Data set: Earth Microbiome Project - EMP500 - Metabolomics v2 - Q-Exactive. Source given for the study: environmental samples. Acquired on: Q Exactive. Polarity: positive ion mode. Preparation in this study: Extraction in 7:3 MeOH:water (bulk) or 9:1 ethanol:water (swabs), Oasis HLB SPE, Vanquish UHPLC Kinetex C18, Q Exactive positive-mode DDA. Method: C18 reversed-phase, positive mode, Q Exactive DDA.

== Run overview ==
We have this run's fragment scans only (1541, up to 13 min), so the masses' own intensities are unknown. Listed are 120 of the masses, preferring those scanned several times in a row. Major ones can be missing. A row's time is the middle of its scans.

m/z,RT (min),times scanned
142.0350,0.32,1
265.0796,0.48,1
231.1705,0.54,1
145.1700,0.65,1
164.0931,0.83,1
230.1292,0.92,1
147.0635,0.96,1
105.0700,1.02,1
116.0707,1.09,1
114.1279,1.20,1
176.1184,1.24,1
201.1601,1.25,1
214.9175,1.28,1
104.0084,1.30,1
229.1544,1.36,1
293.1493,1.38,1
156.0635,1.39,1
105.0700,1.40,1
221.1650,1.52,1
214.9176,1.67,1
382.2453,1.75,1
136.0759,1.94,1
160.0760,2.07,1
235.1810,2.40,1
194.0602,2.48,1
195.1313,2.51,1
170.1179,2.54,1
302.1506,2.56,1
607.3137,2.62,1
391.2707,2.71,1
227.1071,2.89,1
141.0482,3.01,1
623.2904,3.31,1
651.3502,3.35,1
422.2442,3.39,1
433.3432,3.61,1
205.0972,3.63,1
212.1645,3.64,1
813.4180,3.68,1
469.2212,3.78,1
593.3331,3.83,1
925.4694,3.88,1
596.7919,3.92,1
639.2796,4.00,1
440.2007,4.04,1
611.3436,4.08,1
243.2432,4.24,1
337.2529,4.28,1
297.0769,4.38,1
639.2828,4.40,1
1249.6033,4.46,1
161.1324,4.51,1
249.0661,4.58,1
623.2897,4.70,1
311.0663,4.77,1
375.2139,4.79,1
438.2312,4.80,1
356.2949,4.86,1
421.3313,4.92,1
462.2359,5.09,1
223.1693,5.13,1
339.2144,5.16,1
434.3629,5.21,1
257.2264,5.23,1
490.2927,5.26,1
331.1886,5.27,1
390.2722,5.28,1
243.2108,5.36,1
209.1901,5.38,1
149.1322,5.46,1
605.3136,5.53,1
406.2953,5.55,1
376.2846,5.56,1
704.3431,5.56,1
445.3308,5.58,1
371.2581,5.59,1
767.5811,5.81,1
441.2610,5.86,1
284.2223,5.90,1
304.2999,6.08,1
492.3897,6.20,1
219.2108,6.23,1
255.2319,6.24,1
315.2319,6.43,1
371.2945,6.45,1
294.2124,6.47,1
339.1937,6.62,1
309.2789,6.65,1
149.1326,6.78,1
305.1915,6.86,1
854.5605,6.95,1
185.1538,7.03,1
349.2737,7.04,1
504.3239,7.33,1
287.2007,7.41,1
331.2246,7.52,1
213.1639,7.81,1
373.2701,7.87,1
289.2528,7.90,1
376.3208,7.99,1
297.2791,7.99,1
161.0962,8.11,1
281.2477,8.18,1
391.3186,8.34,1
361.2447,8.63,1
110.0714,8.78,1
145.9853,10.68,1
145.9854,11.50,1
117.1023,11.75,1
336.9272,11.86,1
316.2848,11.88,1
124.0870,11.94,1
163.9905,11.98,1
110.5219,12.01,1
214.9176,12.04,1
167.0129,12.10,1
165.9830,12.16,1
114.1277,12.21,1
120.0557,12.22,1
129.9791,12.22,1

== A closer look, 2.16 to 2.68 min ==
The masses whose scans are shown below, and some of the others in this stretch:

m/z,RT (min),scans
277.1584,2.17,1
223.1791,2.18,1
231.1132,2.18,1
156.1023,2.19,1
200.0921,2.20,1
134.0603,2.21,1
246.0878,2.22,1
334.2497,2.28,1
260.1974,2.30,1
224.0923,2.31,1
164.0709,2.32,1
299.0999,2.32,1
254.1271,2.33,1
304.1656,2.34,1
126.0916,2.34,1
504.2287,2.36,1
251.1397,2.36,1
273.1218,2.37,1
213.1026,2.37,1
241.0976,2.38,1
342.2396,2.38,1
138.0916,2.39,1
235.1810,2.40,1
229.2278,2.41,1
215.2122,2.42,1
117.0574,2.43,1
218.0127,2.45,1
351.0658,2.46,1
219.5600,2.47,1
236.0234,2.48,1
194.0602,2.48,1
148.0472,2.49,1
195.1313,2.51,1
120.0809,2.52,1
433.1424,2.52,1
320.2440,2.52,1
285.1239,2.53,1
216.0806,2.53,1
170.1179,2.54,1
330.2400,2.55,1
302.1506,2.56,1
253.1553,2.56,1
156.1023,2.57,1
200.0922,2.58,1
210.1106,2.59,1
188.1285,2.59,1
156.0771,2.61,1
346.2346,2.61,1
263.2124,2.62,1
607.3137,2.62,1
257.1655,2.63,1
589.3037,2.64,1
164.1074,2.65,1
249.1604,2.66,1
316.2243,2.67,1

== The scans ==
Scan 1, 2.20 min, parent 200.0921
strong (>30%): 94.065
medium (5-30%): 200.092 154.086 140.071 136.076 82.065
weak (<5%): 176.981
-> Likely formula C9H13NO4 ([M+H]+, ion C9H14NO4+). Confidence 0.92.
Annotated peaks: 82.065 C5H8N+ loss of C4H6O4 | 94.065 C6H8N+ loss of C3H6O4 | 136.076 C8H10NO+ loss of CH2O2 + H2O | 140.071 C7H10NO2+ loss of C2H4O2 | 154.086 C8H12NO2+ loss of CH2O2 | 200.092 precursor

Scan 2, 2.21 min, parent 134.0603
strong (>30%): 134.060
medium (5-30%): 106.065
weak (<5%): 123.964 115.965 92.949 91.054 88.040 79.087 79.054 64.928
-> Likely formula C8H7NO ([M+H]+, ion C8H8NO+).

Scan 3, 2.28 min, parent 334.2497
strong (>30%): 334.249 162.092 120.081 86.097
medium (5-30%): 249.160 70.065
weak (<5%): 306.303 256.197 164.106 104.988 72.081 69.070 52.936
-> Formula candidates: C19H32N3O2+, score 0.31. Low-mass fragments fit 120.081 C8H10N+, 86.097 C5H12N+, 72.081 C4H10N+, 70.065 C4H8N+, 69.070 C5H9+. Commonly read as 120.081 (phenylalanine immonium), 86.097 (leucine or isoleucine immonium), 70.065 (proline immonium), though other structures fit.

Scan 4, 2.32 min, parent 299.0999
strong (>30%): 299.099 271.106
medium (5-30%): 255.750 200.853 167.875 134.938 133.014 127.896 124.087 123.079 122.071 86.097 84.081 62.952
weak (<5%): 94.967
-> Losses from the precursor: CO to 271.106. Low-mass fragments fit 124.087 C6H10N3+, 122.071 C6H8N3+, 86.097 C5H12N+, 84.081 C5H10N+. Commonly read as 86.097 (leucine or isoleucine immonium), 84.081 (lysine or pipecolate immonium), though other structures fit.

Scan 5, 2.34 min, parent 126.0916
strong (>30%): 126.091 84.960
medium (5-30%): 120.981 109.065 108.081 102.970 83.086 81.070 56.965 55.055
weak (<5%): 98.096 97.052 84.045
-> Ion formula C7H12NO+; adduct and structure open. Some main peaks are unassigned, so the spectrum may be mixed.

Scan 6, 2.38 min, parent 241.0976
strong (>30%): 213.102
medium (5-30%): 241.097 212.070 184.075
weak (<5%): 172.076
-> Ion C14H13N2O2+; neutral C14H12N2O2, RDBE 10; structure open.
Annotated peaks: 172.076 C11H10NO+ loss of C3H3NO | 184.075 C12H10NO+ loss of C2H3NO | 212.070 C13H10NO2+ loss of CH3N | 213.102 C13H13N2O+ loss of CO | 241.097 precursor

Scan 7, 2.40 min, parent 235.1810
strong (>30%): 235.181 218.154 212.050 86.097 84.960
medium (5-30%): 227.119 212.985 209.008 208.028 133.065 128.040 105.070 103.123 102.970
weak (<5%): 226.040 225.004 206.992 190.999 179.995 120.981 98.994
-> Tentative composition C14H23N2O+. May be an in-source fragment. Confidence 0.60.
Annotated peaks: 86.097 C5H12N+ loss of C9H11NO | 103.123 C5H15N2+ loss of C9H8O | 105.070 C8H9+ loss of C6H14N2O | 133.065 C9H9O+ loss of C5H14N2 | 218.154 C14H20NO+ loss of NH3 | 235.181 precursor

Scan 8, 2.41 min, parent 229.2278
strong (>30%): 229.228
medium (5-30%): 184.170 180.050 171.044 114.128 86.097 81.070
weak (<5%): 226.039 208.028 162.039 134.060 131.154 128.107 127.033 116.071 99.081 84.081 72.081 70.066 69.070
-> Likely formula C13H28N2O ([M+H]+, ion C13H29N2O+). This scan alone may not settle the call. Confidence 0.87.
Annotated peaks: 70.066 C4H8N+ loss of C9H21NO | 72.081 C4H10N+ loss of C9H19NO | 81.070 C6H9+ | 84.081 C5H10N+ loss of C8H19NO | 86.097 C5H12N+ loss of C8H17NO | 99.081 C6H11O+ loss of C7H18N2 | 114.128 C7H16N+ loss of C6H13NO | 128.107 C7H14NO+ loss of C6H15N | 131.154 C7H19N2+ loss of C6H10O | 184.170 C11H22NO+ loss of C2H7N | 229.228 precursor

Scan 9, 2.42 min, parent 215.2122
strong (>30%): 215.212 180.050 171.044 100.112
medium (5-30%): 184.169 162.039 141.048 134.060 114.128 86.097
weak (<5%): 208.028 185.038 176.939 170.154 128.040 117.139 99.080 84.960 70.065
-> Losses from the precursor: CH5N to 184.169. Low-mass fragments fit 114.128 C7H16N+, 100.112 C6H14N+, 86.097 C5H12N+. Commonly read as 86.097 (leucine or isoleucine immonium), though other structures fit.

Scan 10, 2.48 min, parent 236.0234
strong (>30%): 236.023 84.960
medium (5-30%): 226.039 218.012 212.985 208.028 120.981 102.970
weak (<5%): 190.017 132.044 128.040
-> Likely calcium adduct ion: CaC9H10NO4+. Confidence 0.57.

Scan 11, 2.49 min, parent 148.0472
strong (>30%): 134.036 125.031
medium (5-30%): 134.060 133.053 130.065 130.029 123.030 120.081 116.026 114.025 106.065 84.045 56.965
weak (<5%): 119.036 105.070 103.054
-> Low-mass fragments fit 84.045 C4H6NO+.

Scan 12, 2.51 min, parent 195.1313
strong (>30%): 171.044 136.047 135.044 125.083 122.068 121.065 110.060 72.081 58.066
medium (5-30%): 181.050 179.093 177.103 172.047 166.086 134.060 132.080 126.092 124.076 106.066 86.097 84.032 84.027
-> Not annotated.

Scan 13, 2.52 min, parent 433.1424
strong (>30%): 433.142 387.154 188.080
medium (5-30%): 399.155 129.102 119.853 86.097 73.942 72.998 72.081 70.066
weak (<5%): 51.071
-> Formula candidates: C21H25N2O6S+, score 0.31. Losses from the precursor: H2S to 399.155. Low-mass fragments fit 86.097 C5H12N+, 72.081 C4H10N+, 70.066 C4H8N+. Commonly read as 86.097 (leucine or isoleucine immonium), though other structures fit.

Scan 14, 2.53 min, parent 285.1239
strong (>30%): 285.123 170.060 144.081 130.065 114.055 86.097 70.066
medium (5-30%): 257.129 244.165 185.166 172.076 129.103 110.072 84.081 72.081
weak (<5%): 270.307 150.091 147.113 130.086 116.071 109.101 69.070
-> Ion formula C16H17N2O3+; adduct and structure open. Confidence 0.99. Class: Carboxylic acids and derivatives.
Annotated peaks: 70.066 C4H8N+ | 72.081 C4H10N+ | 84.081 C5H10N+ | 114.055 C5H8NO2+ loss of C11H9NO | 116.071 C5H10NO2+ loss of C11H7NO | 130.065 C9H8N+ loss of C7H9NO3 | 144.081 C10H10N+ loss of C6H7NO3 | 150.091 C9H12NO+ loss of C7H5NO2 | 170.060 C11H8NO+ loss of C5H9NO2 | 172.076 C11H10NO+ loss of C5H7NO2 | 257.129 C15H17N2O2+ loss of CO | 285.123 precursor
Structure candidates for C16H18N2O4 [M+H-H2O]+, most likely first: 0.13 O=C(O)C1CCCN1C(=O)C(O)Cc1c[nH]c2ccccc12 (in silico) | 0.87 something else

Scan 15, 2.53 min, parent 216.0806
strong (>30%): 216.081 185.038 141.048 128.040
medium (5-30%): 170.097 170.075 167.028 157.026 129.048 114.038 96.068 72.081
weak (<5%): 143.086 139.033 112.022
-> Tentatively Ovothiol B, CNC(Cc1c(S)ncn1C)C(=O)O (C8H13N3O2S, [M+H]+). Confidence 0.56. Class: Carboxylic acids and derivatives.
Annotated peaks: 72.081 C4H10N+ loss of C4H4N2O2S | 114.038 C5H8NS+ loss of C3H6N2O2 | 129.048 C5H9N2S+ loss of C3H5NO2 | 139.033 C6H7N2S+ loss of C2H7NO2 | 141.048 C6H9N2S+ loss of C2H5NO2 | 167.028 C7H7N2OS+ | 170.075 C7H12N3S+ loss of CH2O2 | 185.038 C7H9N2O2S+ loss of CH5N | 216.081 precursor
Structure candidates for C8H13N3O2S [M+H]+, most likely first: 0.56 Ovothiol B, CNC(Cc1c(S)ncn1C)C(=O)O | 0.44 something else

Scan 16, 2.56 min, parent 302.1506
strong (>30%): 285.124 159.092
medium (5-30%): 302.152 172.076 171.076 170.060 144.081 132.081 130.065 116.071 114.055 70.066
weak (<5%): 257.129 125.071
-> C16H19N3O3, [M+H]+: trp-pro or an isomer (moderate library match). NC(Cc1c[nH]c2ccccc12)C(=O)N1CCCC1C(=O)O. Belongs to Organic acids and derivatives / Carboxylic acids and derivatives.
Annotated peaks: 132.081 C9H10N+ loss of C7H10N2O3 | 144.081 C10H10N+ loss of C6H10N2O3 | 159.092 C10H11N2+ loss of C6H9NO3 | 170.060 C11H8NO+ loss of C5H12N2O2 | 257.129 C15H17N2O2+ loss of CH3NO | 285.124 C16H17N2O3+ loss of NH3 | 302.152 precursor

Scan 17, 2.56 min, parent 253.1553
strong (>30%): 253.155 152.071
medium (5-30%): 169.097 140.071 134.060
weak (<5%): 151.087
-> Likely formula C13H20N2O3 ([M+H]+, ion C13H21N2O3+). Confidence 0.95. Class: Pyridines and derivatives.
Annotated peaks: 134.060 C8H8NO+ loss of C5H13NO2 | 140.071 C7H10NO2+ loss of C6H11NO | 152.071 C8H10NO2+ loss of C5H11NO | 169.097 C8H13N2O2+ loss of C5H8O | 253.155 precursor

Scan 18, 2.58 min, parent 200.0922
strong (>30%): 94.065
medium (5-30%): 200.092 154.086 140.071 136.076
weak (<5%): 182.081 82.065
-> Ion formula C9H14NO4+; adduct and structure open. Confidence 1.00.
Annotated peaks: 82.065 C5H8N+ loss of C4H6O4 | 94.065 C6H8N+ loss of C3H6O4 | 136.076 C8H10NO+ loss of CH2O2 + H2O | 140.071 C7H10NO2+ loss of C2H4O2 | 154.086 C8H12NO2+ loss of CH2O2 | 200.092 precursor

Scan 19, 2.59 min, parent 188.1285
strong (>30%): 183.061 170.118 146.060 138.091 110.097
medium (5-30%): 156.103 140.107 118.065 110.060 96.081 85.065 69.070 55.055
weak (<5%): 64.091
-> Likely formula C9H17NO3 ([M+H]+, ion C9H18NO3+). Confidence 0.93.
Annotated peaks: 55.055 C4H7+ loss of C5H11NO3 | 69.070 C5H9+ loss of C4H9NO3 | 85.065 C5H9O+ loss of C4H9NO2 | 96.081 C6H10N+ loss of C3H8O3 | 110.060 C6H8NO+ | 110.097 C7H12N+ loss of C2H6O3 | 118.065 C8H8N+ | 138.091 C8H12NO+ | 140.107 C8H14NO+ loss of CH4O2 | 170.118 C9H16NO2+ loss of H2O

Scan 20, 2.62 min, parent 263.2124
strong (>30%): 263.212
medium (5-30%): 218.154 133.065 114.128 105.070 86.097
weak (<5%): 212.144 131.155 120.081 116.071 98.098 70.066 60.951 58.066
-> Tentative composition C16H27N2O+. Confidence 0.71.
Annotated peaks: 58.066 C3H8N+ | 70.066 C4H8N+ loss of C12H19NO | 86.097 C5H12N+ loss of C11H15NO | 105.070 C8H9+ loss of C8H18N2O | 114.128 C7H16N+ loss of C9H11NO | 120.081 C8H10N+ loss of C8H17NO | 131.155 C7H19N2+ loss of C9H8O | 133.065 C9H9O+ loss of C7H18N2 | 218.154 C14H20NO+ loss of C2H7N | 263.212 precursor

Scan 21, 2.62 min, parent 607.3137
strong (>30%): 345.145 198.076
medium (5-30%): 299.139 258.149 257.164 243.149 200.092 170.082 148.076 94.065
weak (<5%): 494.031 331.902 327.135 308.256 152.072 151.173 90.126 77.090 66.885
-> Tentative composition C33H43N4O7+. This ion alone may not settle the call. Confidence 0.83.
Annotated peaks: 94.065 C6H8N+ | 148.076 C9H10NO+ | 170.082 C8H12NO3+ | 198.076 C9H12NO4+ | 200.092 C9H14NO4+ | 243.149 C15H19N2O+ | 257.164 C16H21N2O+ | 258.149 C16H20NO2+ | 299.139 C17H19N2O3+ | 345.145 C18H21N2O5+

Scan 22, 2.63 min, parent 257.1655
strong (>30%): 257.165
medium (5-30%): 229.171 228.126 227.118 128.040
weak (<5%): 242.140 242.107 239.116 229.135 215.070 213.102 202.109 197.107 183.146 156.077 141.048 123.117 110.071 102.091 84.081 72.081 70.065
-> Likely formula C16H20N2O ([M+H]+, ion C16H21N2O+). Confidence 0.83.
Annotated peaks: 70.065 C4H8N+ loss of C12H13NO | 72.081 C4H10N+ loss of C12H11NO | 84.081 C5H10N+ loss of C11H11NO | 102.091 C5H12NO+ loss of C11H9N | 123.117 C9H15+ loss of C7H6N2O | 197.107 C13H13N2+ loss of C3H8O | 213.102 C13H13N2O+ loss of C3H8 | 227.118 C14H15N2O+ loss of C2H6 | 228.126 C14H16N2O+• | 229.171 C15H21N2+ loss of CO | 257.165 precursor

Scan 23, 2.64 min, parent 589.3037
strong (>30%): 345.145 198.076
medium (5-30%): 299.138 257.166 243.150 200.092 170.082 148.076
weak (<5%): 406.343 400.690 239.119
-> Tentatively C=CC1=C(C)C(=O)NC1Cc1[nH]c(Cc2[nH]c3c(c2C)C(=O)CC3=C2NC(C(=O)O)C(C)C2CCC(=O)O)c(CC)c1C or a related isomer (C33H40N4O6, [M+H]+). Confidence 0.50. Class: Tetrapyrroles and derivatives.
Annotated peaks: 148.076 C9H10NO+ | 170.082 C8H12NO3+ | 198.076 C9H12NO4+ | 200.092 C9H14NO4+ | 243.150 C15H19N2O+ | 257.166 C16H21N2O+ | 299.138 C17H19N2O3+ | 345.145 C18H21N2O5+
Structure candidates for C33H40N4O6 [M+H]+, most likely first: 0.22 C=CC1=C(C)C(=O)NC1Cc1[nH]c(Cc2[nH]c3c(c2C)C(=O)CC3=C2NC(C(=O)O)C(C)C2CCC(=O)O)c(CC)c1C | 0.04 C=CC1=C(C)C(=O)NC1Cc1[nH]c(Cc2[nH]c3c(c2C)C(=O)CC3=C2NC(CC(=O)O)C(C)C2CC(=O)O)c(CC)c1C | 0.74 something else

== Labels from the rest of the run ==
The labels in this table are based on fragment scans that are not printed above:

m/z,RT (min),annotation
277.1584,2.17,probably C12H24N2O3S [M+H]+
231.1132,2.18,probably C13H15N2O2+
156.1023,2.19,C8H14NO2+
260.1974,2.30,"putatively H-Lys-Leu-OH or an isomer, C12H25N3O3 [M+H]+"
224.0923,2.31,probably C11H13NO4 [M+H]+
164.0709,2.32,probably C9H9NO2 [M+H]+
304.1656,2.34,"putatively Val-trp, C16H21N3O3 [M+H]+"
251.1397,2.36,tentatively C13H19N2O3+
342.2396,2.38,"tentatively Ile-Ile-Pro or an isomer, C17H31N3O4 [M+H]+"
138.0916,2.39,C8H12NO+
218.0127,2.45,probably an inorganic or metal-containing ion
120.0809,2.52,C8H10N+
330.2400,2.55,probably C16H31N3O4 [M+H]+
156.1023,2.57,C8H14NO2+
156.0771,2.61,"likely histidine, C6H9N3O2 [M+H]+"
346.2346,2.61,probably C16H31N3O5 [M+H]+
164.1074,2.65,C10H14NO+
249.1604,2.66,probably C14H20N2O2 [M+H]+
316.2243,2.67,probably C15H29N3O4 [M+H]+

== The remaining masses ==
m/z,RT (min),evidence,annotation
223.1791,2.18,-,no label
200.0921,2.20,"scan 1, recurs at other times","probably C9H13NO4 [M+H]+ (perhaps background, or a peak's tail)"
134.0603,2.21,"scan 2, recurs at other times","probably C8H7NO [M+H]+ (perhaps background, or a peak's tail)"
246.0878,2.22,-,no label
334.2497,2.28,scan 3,no label
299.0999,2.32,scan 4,no label
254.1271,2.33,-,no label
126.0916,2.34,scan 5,probably C7H12NO+ (the spectrum may be mixed)
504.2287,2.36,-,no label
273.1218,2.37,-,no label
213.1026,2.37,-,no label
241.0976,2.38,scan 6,C14H13N2O2+
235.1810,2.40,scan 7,tentatively C14H23N2O+
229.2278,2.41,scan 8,probably C13H28N2O [M+H]+
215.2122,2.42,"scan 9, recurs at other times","no label (perhaps background, or a peak's tail)"
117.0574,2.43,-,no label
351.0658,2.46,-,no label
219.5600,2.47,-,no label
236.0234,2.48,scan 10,probably a calcium adduct ion
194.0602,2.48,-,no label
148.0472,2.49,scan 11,no label
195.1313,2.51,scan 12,no label
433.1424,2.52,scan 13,no label
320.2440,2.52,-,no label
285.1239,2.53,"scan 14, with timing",probably [M+H-NH3]+ of the molecule that gives 302.1506 (tentatively trp-pro or an isomer)
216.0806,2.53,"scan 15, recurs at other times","tentatively Ovothiol B, C8H13N3O2S [M+H]+ (perhaps background, or a peak's tail)"
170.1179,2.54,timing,probably [M+H-H2O]+ of the molecule that gives 188.1285 (C9H17NO3)
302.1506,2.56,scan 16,"tentatively trp-pro or an isomer, C16H19N3O3 [M+H]+"
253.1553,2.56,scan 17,probably C13H20N2O3 [M+H]+
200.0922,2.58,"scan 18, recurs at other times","C9H14NO4+ (perhaps background, or a peak's tail)"
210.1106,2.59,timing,probably [M+Na]+ of the molecule that gives 188.1285 (C9H17NO3)
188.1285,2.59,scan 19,probably C9H17NO3 [M+H]+
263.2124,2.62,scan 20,tentatively C16H27N2O+
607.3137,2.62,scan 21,tentatively C33H43N4O7+
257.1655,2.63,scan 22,probably C16H20N2O [M+H]+
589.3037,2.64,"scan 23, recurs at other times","tentatively C=CC1=C(C)C(=O)NC1Cc1[nH]c(Cc2[nH]c3c(c2C)C(=O)CC3=C2NC(C(=O)O)C(C)C2CCC(=O)O)c(CC)c1C or an isomer, C33H40N4O6 [M+H]+ (perhaps background, or a peak's tail)"

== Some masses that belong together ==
- At 2.56 min, 2 masses probably come from one molecule, tentatively trp-pro or an isomer (C16H19N3O3): 302.1506 [M+H]+ and 285.1239 [M+H-NH3]+.
- At 2.59 min, 3 masses probably come from one molecule, C9H17NO3: 188.1285 [M+H]+, 210.1106 [M+Na]+ and 170.1179 [M+H-H2O]+.